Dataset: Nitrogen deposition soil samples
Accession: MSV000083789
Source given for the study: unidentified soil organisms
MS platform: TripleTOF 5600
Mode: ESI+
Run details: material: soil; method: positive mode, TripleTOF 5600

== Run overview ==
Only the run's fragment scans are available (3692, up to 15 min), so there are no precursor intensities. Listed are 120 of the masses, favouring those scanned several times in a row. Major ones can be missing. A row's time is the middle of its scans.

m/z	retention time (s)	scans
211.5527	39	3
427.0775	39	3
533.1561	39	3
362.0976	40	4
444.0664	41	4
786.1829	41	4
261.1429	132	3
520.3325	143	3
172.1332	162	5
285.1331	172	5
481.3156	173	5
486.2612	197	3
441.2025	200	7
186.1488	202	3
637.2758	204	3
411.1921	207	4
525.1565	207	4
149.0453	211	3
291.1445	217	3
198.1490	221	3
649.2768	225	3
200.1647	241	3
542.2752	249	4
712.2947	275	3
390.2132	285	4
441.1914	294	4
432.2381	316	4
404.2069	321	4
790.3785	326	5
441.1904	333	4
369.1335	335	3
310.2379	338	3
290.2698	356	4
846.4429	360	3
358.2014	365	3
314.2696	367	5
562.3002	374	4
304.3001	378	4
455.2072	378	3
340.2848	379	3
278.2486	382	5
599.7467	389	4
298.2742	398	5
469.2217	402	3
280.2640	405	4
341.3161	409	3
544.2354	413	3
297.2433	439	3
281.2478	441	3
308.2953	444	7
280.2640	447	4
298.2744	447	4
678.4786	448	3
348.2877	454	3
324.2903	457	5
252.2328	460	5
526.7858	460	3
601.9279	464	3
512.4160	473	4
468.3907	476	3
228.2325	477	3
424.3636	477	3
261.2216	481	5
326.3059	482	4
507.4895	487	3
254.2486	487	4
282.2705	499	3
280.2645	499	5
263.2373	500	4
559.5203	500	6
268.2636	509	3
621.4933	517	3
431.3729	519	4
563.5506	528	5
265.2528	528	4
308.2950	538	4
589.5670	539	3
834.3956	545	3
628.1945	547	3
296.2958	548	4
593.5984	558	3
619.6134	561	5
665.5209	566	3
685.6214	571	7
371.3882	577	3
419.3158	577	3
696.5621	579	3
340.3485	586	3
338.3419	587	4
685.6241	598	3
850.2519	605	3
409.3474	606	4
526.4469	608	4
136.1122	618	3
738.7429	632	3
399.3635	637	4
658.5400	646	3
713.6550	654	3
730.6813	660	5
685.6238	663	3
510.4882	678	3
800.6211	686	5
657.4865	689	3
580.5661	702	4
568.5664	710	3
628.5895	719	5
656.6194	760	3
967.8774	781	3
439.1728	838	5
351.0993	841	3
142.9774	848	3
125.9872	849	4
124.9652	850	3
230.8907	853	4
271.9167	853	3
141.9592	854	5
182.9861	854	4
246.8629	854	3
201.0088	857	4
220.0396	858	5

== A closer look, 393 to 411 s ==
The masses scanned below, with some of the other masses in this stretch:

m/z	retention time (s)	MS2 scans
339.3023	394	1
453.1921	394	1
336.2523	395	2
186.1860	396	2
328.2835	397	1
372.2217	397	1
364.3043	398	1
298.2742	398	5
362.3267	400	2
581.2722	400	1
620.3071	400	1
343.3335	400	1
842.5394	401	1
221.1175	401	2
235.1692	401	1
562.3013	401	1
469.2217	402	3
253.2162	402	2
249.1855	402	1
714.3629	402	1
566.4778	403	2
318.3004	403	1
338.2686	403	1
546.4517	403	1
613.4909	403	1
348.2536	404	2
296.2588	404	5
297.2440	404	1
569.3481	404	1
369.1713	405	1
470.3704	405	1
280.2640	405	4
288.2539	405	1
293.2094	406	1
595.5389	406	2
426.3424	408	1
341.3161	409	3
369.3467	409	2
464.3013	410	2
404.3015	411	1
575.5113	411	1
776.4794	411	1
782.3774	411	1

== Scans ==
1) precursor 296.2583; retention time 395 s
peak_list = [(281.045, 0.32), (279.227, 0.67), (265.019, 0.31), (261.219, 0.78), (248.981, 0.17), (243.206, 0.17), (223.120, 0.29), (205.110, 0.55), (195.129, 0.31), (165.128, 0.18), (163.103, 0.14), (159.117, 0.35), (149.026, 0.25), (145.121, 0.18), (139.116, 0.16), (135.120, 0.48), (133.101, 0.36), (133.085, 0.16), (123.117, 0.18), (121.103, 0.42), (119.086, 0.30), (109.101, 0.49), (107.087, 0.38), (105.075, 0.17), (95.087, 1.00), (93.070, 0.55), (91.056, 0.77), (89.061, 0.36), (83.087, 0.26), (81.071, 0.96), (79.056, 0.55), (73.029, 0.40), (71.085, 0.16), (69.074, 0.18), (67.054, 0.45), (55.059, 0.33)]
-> Ion formula C18H34NO2+; adduct and structure open. (p = 0.99).
Annotated peaks: m/z 67.054 C5H7+; m/z 71.085 C5H11+; m/z 73.029 C3H5O2+; m/z 81.071 C6H9+; m/z 91.056 C7H7+; m/z 93.070 C7H9+; m/z 95.087 C7H11+; m/z 107.087 C8H11+ (loss of C10H23NO2); m/z 109.101 C8H13+ (loss of C10H21NO2); m/z 119.086 C9H11+; m/z 121.103 C9H13+ (loss of C9H21NO2); m/z 123.117 C9H15+ (loss of C9H19NO2); m/z 133.101 C10H13+; m/z 145.121 C8H17O2+ (loss of C10H17N); m/z 159.117 C12H15+; m/z 165.128 C11H17O+ (loss of C7H17NO)

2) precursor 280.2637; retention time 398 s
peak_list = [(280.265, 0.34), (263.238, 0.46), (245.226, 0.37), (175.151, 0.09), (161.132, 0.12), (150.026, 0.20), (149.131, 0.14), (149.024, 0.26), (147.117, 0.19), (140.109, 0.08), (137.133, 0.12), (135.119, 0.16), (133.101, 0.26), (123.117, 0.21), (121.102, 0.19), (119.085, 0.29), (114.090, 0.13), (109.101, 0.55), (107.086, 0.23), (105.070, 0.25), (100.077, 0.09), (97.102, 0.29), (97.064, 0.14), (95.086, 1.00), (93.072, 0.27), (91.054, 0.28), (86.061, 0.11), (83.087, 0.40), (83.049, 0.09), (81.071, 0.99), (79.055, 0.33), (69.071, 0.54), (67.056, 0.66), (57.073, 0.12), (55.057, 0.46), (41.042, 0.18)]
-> Ion formula C18H34NO+; adduct and structure open. (p = 1.00).
Annotated peaks: m/z 67.056 C5H7+; m/z 69.071 C5H9+; m/z 79.055 C6H7+; m/z 81.071 C6H9+ (loss of C12H25NO); m/z 83.049 C5H7O+ (loss of C13H27N); m/z 83.087 C6H11+ (loss of C12H23NO); m/z 86.061 C4H8NO+ (loss of C14H26); m/z 91.054 C7H7+; m/z 95.086 C7H11+ (loss of C11H23NO); m/z 97.064 C6H9O+ (loss of C12H25N); m/z 97.102 C7H13+ (loss of C11H21NO); m/z 100.077 C5H10NO+ (loss of C13H24); m/z 105.070 C8H9+; m/z 107.086 C8H11+ (loss of C10H23NO); m/z 109.101 C8H13+ (loss of C10H21NO); m/z 114.090 C6H12NO+ (loss of C12H22); m/z 119.085 C9H11+; m/z 121.102 C9H13+ (loss of C9H21NO); m/z 123.117 C9H15+ (loss of C9H19NO); m/z 133.101 C10H13+; m/z 137.133 C10H17+ (loss of C8H17NO); m/z 140.109 C8H14NO+ (loss of C10H20); m/z 147.117 C11H15+; m/z 245.226 C18H29+ (loss of H2O + NH3); m/z 263.238 C18H31O+ (loss of NH3); m/z 280.265 precursor

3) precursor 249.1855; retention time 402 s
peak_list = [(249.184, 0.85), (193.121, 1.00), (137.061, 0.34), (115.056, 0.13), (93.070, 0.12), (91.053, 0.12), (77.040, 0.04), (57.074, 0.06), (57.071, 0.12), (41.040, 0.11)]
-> Ion formula C16H25O2+; adduct and structure open.

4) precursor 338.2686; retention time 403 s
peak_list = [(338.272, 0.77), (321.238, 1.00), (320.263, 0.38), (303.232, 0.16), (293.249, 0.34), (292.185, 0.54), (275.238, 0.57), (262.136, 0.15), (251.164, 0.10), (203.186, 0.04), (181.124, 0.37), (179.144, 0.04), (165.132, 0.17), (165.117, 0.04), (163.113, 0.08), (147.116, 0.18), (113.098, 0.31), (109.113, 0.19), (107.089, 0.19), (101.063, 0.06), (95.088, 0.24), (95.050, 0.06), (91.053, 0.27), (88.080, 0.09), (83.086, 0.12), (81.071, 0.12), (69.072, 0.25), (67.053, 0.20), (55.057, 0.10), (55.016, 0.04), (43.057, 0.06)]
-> Ion formula probably C20H36NO3+.

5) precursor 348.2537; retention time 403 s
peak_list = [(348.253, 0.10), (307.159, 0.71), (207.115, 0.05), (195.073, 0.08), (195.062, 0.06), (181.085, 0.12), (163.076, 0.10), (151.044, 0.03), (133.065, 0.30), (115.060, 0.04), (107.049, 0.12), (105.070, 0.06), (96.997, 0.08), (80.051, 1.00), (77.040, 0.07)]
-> Ion formula C21H34NO3+; adduct and structure open. (p = 0.99).
Annotated peaks: m/z 77.040 C6H5+; m/z 80.051 C5H6N+; m/z 105.070 C8H9+; m/z 107.049 C7H7O+; m/z 133.065 C9H9O+; m/z 163.076 C10H11O2+ (loss of C11H23NO); m/z 181.085 C10H13O3+ (loss of C11H21N); m/z 348.253 precursor

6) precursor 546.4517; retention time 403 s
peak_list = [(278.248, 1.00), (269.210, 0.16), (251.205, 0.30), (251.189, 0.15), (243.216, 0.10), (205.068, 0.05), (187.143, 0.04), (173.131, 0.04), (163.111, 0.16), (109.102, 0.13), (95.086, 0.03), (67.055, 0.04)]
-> Ion formula probably C34H60NO4+. (p = 0.55).
Annotated peaks: m/z 109.102 C8H13+; m/z 163.111 C11H15O+; m/z 269.210 C16H29O3+; m/z 278.248 C18H32NO+

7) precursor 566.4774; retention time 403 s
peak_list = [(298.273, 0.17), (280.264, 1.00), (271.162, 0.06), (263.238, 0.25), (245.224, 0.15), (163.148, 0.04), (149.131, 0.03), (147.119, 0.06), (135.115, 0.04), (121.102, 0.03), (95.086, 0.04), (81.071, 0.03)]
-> Ion formula probably C34H64NO5+. (p = 0.86).
Annotated peaks: m/z 95.086 C7H11+; m/z 263.238 C18H31O+; m/z 280.264 C18H34NO+; m/z 298.273 C18H36NO2+

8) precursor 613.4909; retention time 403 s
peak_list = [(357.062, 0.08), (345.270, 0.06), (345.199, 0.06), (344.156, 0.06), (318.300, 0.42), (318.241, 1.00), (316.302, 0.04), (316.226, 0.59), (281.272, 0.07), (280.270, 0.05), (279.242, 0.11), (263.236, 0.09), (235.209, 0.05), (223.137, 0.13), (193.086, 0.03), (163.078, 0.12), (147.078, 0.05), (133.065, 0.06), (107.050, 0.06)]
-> Ion formula probably C36H66N2NaO4+. (p = 0.85).
Annotated peaks: m/z 107.050 C7H7O+; m/z 133.065 C9H9O+; m/z 318.300 C18H40NO3+

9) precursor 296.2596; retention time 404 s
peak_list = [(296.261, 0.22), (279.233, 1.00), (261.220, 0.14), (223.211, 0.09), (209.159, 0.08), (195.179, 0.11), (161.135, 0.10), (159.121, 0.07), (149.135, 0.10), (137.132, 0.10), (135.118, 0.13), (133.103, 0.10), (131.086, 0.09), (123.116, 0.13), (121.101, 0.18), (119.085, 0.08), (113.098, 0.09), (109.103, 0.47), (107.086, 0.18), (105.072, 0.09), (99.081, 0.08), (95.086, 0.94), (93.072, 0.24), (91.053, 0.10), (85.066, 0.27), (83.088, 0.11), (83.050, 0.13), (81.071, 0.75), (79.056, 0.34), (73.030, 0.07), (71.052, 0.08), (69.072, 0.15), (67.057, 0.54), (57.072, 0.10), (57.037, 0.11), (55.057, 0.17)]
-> Ion formula C18H34NO2+; adduct and structure open. (p = 0.98).
Annotated peaks: m/z 73.030 C3H5O2+; m/z 79.056 C6H7+; m/z 81.071 C6H9+; m/z 83.050 C5H7O+; m/z 85.066 C5H9O+; m/z 91.053 C7H7+; m/z 95.086 C7H11+; m/z 99.081 C6H11O+ (loss of C12H23NO); m/z 105.072 C8H9+; m/z 107.086 C8H11+ (loss of C10H23NO2); m/z 109.103 C8H13+ (loss of C10H21NO2); m/z 113.098 C7H13O+ (loss of C11H21NO); m/z 119.085 C9H11+; m/z 121.101 C9H13+ (loss of C9H21NO2); m/z 123.116 C9H15+ (loss of C9H19NO2); m/z 131.086 C10H11+; m/z 133.103 C10H13+; m/z 135.118 C10H15+ (loss of C8H19NO2); m/z 137.132 C10H17+ (loss of C8H17NO2); m/z 261.220 C18H29O+ (loss of H2O + NH3); m/z 279.233 C18H31O2+ (loss of NH3); m/z 296.261 precursor

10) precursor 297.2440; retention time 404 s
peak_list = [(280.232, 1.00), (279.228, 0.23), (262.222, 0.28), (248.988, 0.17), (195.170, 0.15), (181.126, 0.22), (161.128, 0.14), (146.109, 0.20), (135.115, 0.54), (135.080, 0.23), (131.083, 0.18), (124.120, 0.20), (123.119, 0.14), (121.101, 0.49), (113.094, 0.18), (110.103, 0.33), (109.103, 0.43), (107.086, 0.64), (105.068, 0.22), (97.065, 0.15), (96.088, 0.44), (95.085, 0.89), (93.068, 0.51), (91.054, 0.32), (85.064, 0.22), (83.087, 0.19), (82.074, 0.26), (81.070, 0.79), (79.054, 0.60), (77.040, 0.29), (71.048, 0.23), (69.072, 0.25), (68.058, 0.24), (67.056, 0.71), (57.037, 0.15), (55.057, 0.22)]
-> Ion formula C18H33O3+; adduct and structure open. A better scan would help confirm this.

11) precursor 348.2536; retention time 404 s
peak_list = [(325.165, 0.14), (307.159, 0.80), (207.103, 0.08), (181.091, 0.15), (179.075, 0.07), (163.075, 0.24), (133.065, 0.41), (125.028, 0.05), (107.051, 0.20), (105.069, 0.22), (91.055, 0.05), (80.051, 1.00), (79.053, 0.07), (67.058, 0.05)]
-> Ion formula C21H34NO3+; adduct and structure open. (p = 0.99).
Annotated peaks: m/z 79.053 C6H7+; m/z 80.051 C5H6N+; m/z 91.055 C7H7+; m/z 105.069 C8H9+; m/z 107.051 C7H7O+; m/z 133.065 C9H9O+; m/z 163.075 C10H11O2+ (loss of C11H23NO); m/z 207.103 C12H15O3+ (loss of C9H19N)

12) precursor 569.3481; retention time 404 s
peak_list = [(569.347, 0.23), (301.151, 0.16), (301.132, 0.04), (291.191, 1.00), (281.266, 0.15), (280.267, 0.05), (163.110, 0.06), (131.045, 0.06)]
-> Ion formula probably C32H50NaO7+. This ion alone may not settle the call.

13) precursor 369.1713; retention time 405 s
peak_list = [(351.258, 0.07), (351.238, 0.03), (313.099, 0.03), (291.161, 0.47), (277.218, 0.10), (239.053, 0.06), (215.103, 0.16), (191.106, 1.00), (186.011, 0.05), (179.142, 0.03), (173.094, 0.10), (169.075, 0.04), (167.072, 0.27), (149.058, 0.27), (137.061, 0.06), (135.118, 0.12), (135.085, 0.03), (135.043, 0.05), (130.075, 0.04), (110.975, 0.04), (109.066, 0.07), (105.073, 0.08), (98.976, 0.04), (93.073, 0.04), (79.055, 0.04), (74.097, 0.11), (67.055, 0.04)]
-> Ion formula probably C22H25O5+. Possibly formed in the source. (p = 0.51).
Annotated peaks: m/z 109.066 C7H9O+; m/z 135.043 C8H7O2+; m/z 135.118 C10H15+; m/z 137.061 C8H9O2+; m/z 167.072 C9H11O3+; m/z 191.106 C12H15O2+ (loss of C10H10O3)

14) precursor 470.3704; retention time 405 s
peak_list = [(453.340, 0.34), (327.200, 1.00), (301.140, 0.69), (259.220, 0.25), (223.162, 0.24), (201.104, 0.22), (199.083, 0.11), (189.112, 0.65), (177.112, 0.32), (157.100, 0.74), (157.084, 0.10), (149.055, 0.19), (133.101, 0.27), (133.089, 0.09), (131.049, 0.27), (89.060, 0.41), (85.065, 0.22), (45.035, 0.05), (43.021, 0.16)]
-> Low-mass fragments fit 89.060 C4H9O2+, 45.035 C2H5O+. No formula scored well. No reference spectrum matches.

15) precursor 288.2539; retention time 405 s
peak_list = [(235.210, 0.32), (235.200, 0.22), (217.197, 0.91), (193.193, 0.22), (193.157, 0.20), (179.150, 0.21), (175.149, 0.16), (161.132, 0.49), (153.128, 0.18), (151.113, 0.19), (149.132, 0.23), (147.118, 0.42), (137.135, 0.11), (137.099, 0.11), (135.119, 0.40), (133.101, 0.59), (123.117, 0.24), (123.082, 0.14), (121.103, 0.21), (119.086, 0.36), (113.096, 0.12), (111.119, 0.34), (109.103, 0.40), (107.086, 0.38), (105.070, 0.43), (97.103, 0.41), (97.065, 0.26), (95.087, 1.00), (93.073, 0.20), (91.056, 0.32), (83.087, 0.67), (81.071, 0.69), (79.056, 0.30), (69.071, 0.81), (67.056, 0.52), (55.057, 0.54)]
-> Ion formula C16H34NO3+; adduct and structure open. (p = 0.99).
Annotated peaks: m/z 69.071 C5H9+; m/z 79.056 C6H7+; m/z 81.071 C6H9+; m/z 83.087 C6H11+; m/z 91.056 C7H7+; m/z 95.087 C7H11+; m/z 97.065 C6H9O+; m/z 105.070 C8H9+; m/z 107.086 C8H11+; m/z 109.103 C8H13+; m/z 111.119 C8H15+ (loss of C8H19NO3); m/z 113.096 C7H13O+ (loss of C9H21NO2); m/z 119.086 C9H11+; m/z 121.103 C9H13+; m/z 123.082 C8H11O+; m/z 123.117 C9H15+; m/z 133.101 C10H13+; m/z 147.118 C11H15+; m/z 149.132 C11H17+; m/z 151.113 C10H15O+; m/z 153.128 C10H17O+; m/z 175.149 C13H19+; m/z 217.197 C16H25+

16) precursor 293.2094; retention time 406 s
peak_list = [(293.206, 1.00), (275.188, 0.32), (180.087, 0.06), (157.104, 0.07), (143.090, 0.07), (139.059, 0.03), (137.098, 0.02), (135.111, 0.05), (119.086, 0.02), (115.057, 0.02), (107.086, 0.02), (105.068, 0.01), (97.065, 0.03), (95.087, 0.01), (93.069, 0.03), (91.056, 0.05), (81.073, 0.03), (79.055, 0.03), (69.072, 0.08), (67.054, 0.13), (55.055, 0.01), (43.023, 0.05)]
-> Low-mass fragments fit 119.086 C9H11+, 79.055 C6H7+. No formula scored well. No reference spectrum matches.

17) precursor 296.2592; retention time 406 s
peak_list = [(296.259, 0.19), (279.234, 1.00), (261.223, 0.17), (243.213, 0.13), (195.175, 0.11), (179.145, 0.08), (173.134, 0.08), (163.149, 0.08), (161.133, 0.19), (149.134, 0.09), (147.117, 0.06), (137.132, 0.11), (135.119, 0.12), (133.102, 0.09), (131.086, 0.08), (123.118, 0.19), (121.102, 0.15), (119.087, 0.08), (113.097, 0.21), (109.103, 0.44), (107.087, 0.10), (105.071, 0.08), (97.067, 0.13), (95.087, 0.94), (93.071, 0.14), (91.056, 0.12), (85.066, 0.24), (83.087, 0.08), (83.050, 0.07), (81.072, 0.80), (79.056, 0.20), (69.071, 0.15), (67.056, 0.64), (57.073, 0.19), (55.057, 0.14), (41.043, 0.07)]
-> Ion formula C18H34NO2+; adduct and structure open. (p = 0.99).
Annotated peaks: m/z 69.071 C5H9+; m/z 79.056 C6H7+; m/z 81.072 C6H9+; m/z 83.050 C5H7O+; m/z 83.087 C6H11+; m/z 85.066 C5H9O+; m/z 93.071 C7H9+; m/z 95.087 C7H11+; m/z 105.071 C8H9+; m/z 107.087 C8H11+ (loss of C10H23NO2); m/z 109.103 C8H13+ (loss of C10H21NO2); m/z 113.097 C7H13O+ (loss of C11H21NO); m/z 119.087 C9H11+; m/z 121.102 C9H13+ (loss of C9H21NO2); m/z 123.118 C9H15+ (loss of C9H19NO2); m/z 131.086 C10H11+; m/z 133.102 C10H13+; m/z 137.132 C10H17+ (loss of C8H17NO2); m/z 147.117 C11H15+; m/z 149.134 C11H17+ (loss of C7H17NO2); m/z 161.133 C12H17+; m/z 163.149 C12H19+ (loss of C6H15NO2); m/z 195.175 C13H23O+ (loss of C5H11NO); m/z 243.213 C18H27+ (loss of 2 H2O + NH3); m/z 261.223 C18H29O+ (loss of H2O + NH3); m/z 279.234 C18H31O2+ (loss of NH3); m/z 296.259 precursor

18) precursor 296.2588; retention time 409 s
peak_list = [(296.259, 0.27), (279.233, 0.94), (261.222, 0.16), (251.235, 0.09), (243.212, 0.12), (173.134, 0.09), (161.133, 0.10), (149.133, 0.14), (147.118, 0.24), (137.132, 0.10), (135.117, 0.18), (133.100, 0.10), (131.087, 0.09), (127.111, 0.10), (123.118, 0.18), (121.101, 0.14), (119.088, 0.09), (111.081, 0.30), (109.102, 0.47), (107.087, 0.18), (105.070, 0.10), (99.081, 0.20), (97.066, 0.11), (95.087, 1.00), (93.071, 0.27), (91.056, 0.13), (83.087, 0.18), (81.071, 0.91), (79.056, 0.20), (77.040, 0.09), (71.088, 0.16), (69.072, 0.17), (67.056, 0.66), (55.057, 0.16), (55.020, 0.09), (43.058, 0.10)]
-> Ion formula C18H34NO2+; adduct and structure open. (p = 1.00).
Annotated peaks: m/z 77.040 C6H5+; m/z 79.056 C6H7+; m/z 81.071 C6H9+; m/z 83.087 C6H11+; m/z 91.056 C7H7+; m/z 93.071 C7H9+; m/z 95.087 C7H11+; m/z 97.066 C6H9O+ (loss of C12H25NO); m/z 99.081 C6H11O+ (loss of C12H23NO); m/z 105.070 C8H9+; m/z 107.087 C8H11+ (loss of C10H23NO2); m/z 109.102 C8H13+ (loss of C10H21NO2); m/z 111.081 C7H11O+ (loss of C11H23NO); m/z 121.101 C9H13+ (loss of C9H21NO2); m/z 123.118 C9H15+ (loss of C9H19NO2); m/z 127.111 C8H15O+ (loss of C10H19NO); m/z 131.087 C10H11+; m/z 133.100 C10H13+; m/z 135.117 C10H15+ (loss of C8H19NO2); m/z 137.132 C10H17+ (loss of C8H17NO2); m/z 147.118 C11H15+; m/z 149.133 C11H17+ (loss of C7H17NO2); m/z 161.133 C12H17+; m/z 243.212 C18H27+ (loss of 2 H2O + NH3); m/z 251.235 C17H31O+ (loss of CH3NO); m/z 261.222 C18H29O+ (loss of H2O + NH3); m/z 279.233 C18H31O2+ (loss of NH3); m/z 296.259 precursor

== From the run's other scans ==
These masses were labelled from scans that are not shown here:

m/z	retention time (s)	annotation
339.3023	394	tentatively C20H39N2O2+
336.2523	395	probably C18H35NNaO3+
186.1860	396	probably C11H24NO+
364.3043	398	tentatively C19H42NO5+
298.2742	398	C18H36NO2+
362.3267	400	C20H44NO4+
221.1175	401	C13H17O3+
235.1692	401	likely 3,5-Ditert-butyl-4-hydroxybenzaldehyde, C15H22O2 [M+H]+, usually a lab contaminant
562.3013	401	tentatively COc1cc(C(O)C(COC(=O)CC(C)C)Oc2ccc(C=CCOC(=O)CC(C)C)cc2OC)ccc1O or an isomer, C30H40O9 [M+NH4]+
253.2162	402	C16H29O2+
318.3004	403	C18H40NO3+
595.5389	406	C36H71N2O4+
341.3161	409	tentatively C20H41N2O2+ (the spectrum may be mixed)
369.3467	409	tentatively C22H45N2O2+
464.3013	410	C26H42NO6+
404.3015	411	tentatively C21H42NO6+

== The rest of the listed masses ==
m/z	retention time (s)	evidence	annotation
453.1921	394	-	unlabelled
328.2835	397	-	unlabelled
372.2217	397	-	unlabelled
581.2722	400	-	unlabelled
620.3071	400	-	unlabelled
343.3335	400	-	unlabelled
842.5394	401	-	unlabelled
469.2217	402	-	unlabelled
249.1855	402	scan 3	probably C16H25O2+
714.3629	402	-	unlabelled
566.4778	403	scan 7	tentatively C34H64NO5+
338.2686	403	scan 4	tentatively C20H36NO3+
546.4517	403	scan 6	tentatively C34H60NO4+
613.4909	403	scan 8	tentatively C36H66N2NaO4+
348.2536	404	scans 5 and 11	C21H34NO3+
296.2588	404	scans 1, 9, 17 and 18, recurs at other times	C18H34NO2+ (perhaps background, or a peak's tail)
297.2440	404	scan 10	probably C18H33O3+
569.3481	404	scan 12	tentatively C32H50NaO7+
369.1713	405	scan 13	tentatively C22H25O5+
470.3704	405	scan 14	unlabelled
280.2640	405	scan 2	C18H34NO+
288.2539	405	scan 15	C16H34NO3+
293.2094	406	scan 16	unlabelled
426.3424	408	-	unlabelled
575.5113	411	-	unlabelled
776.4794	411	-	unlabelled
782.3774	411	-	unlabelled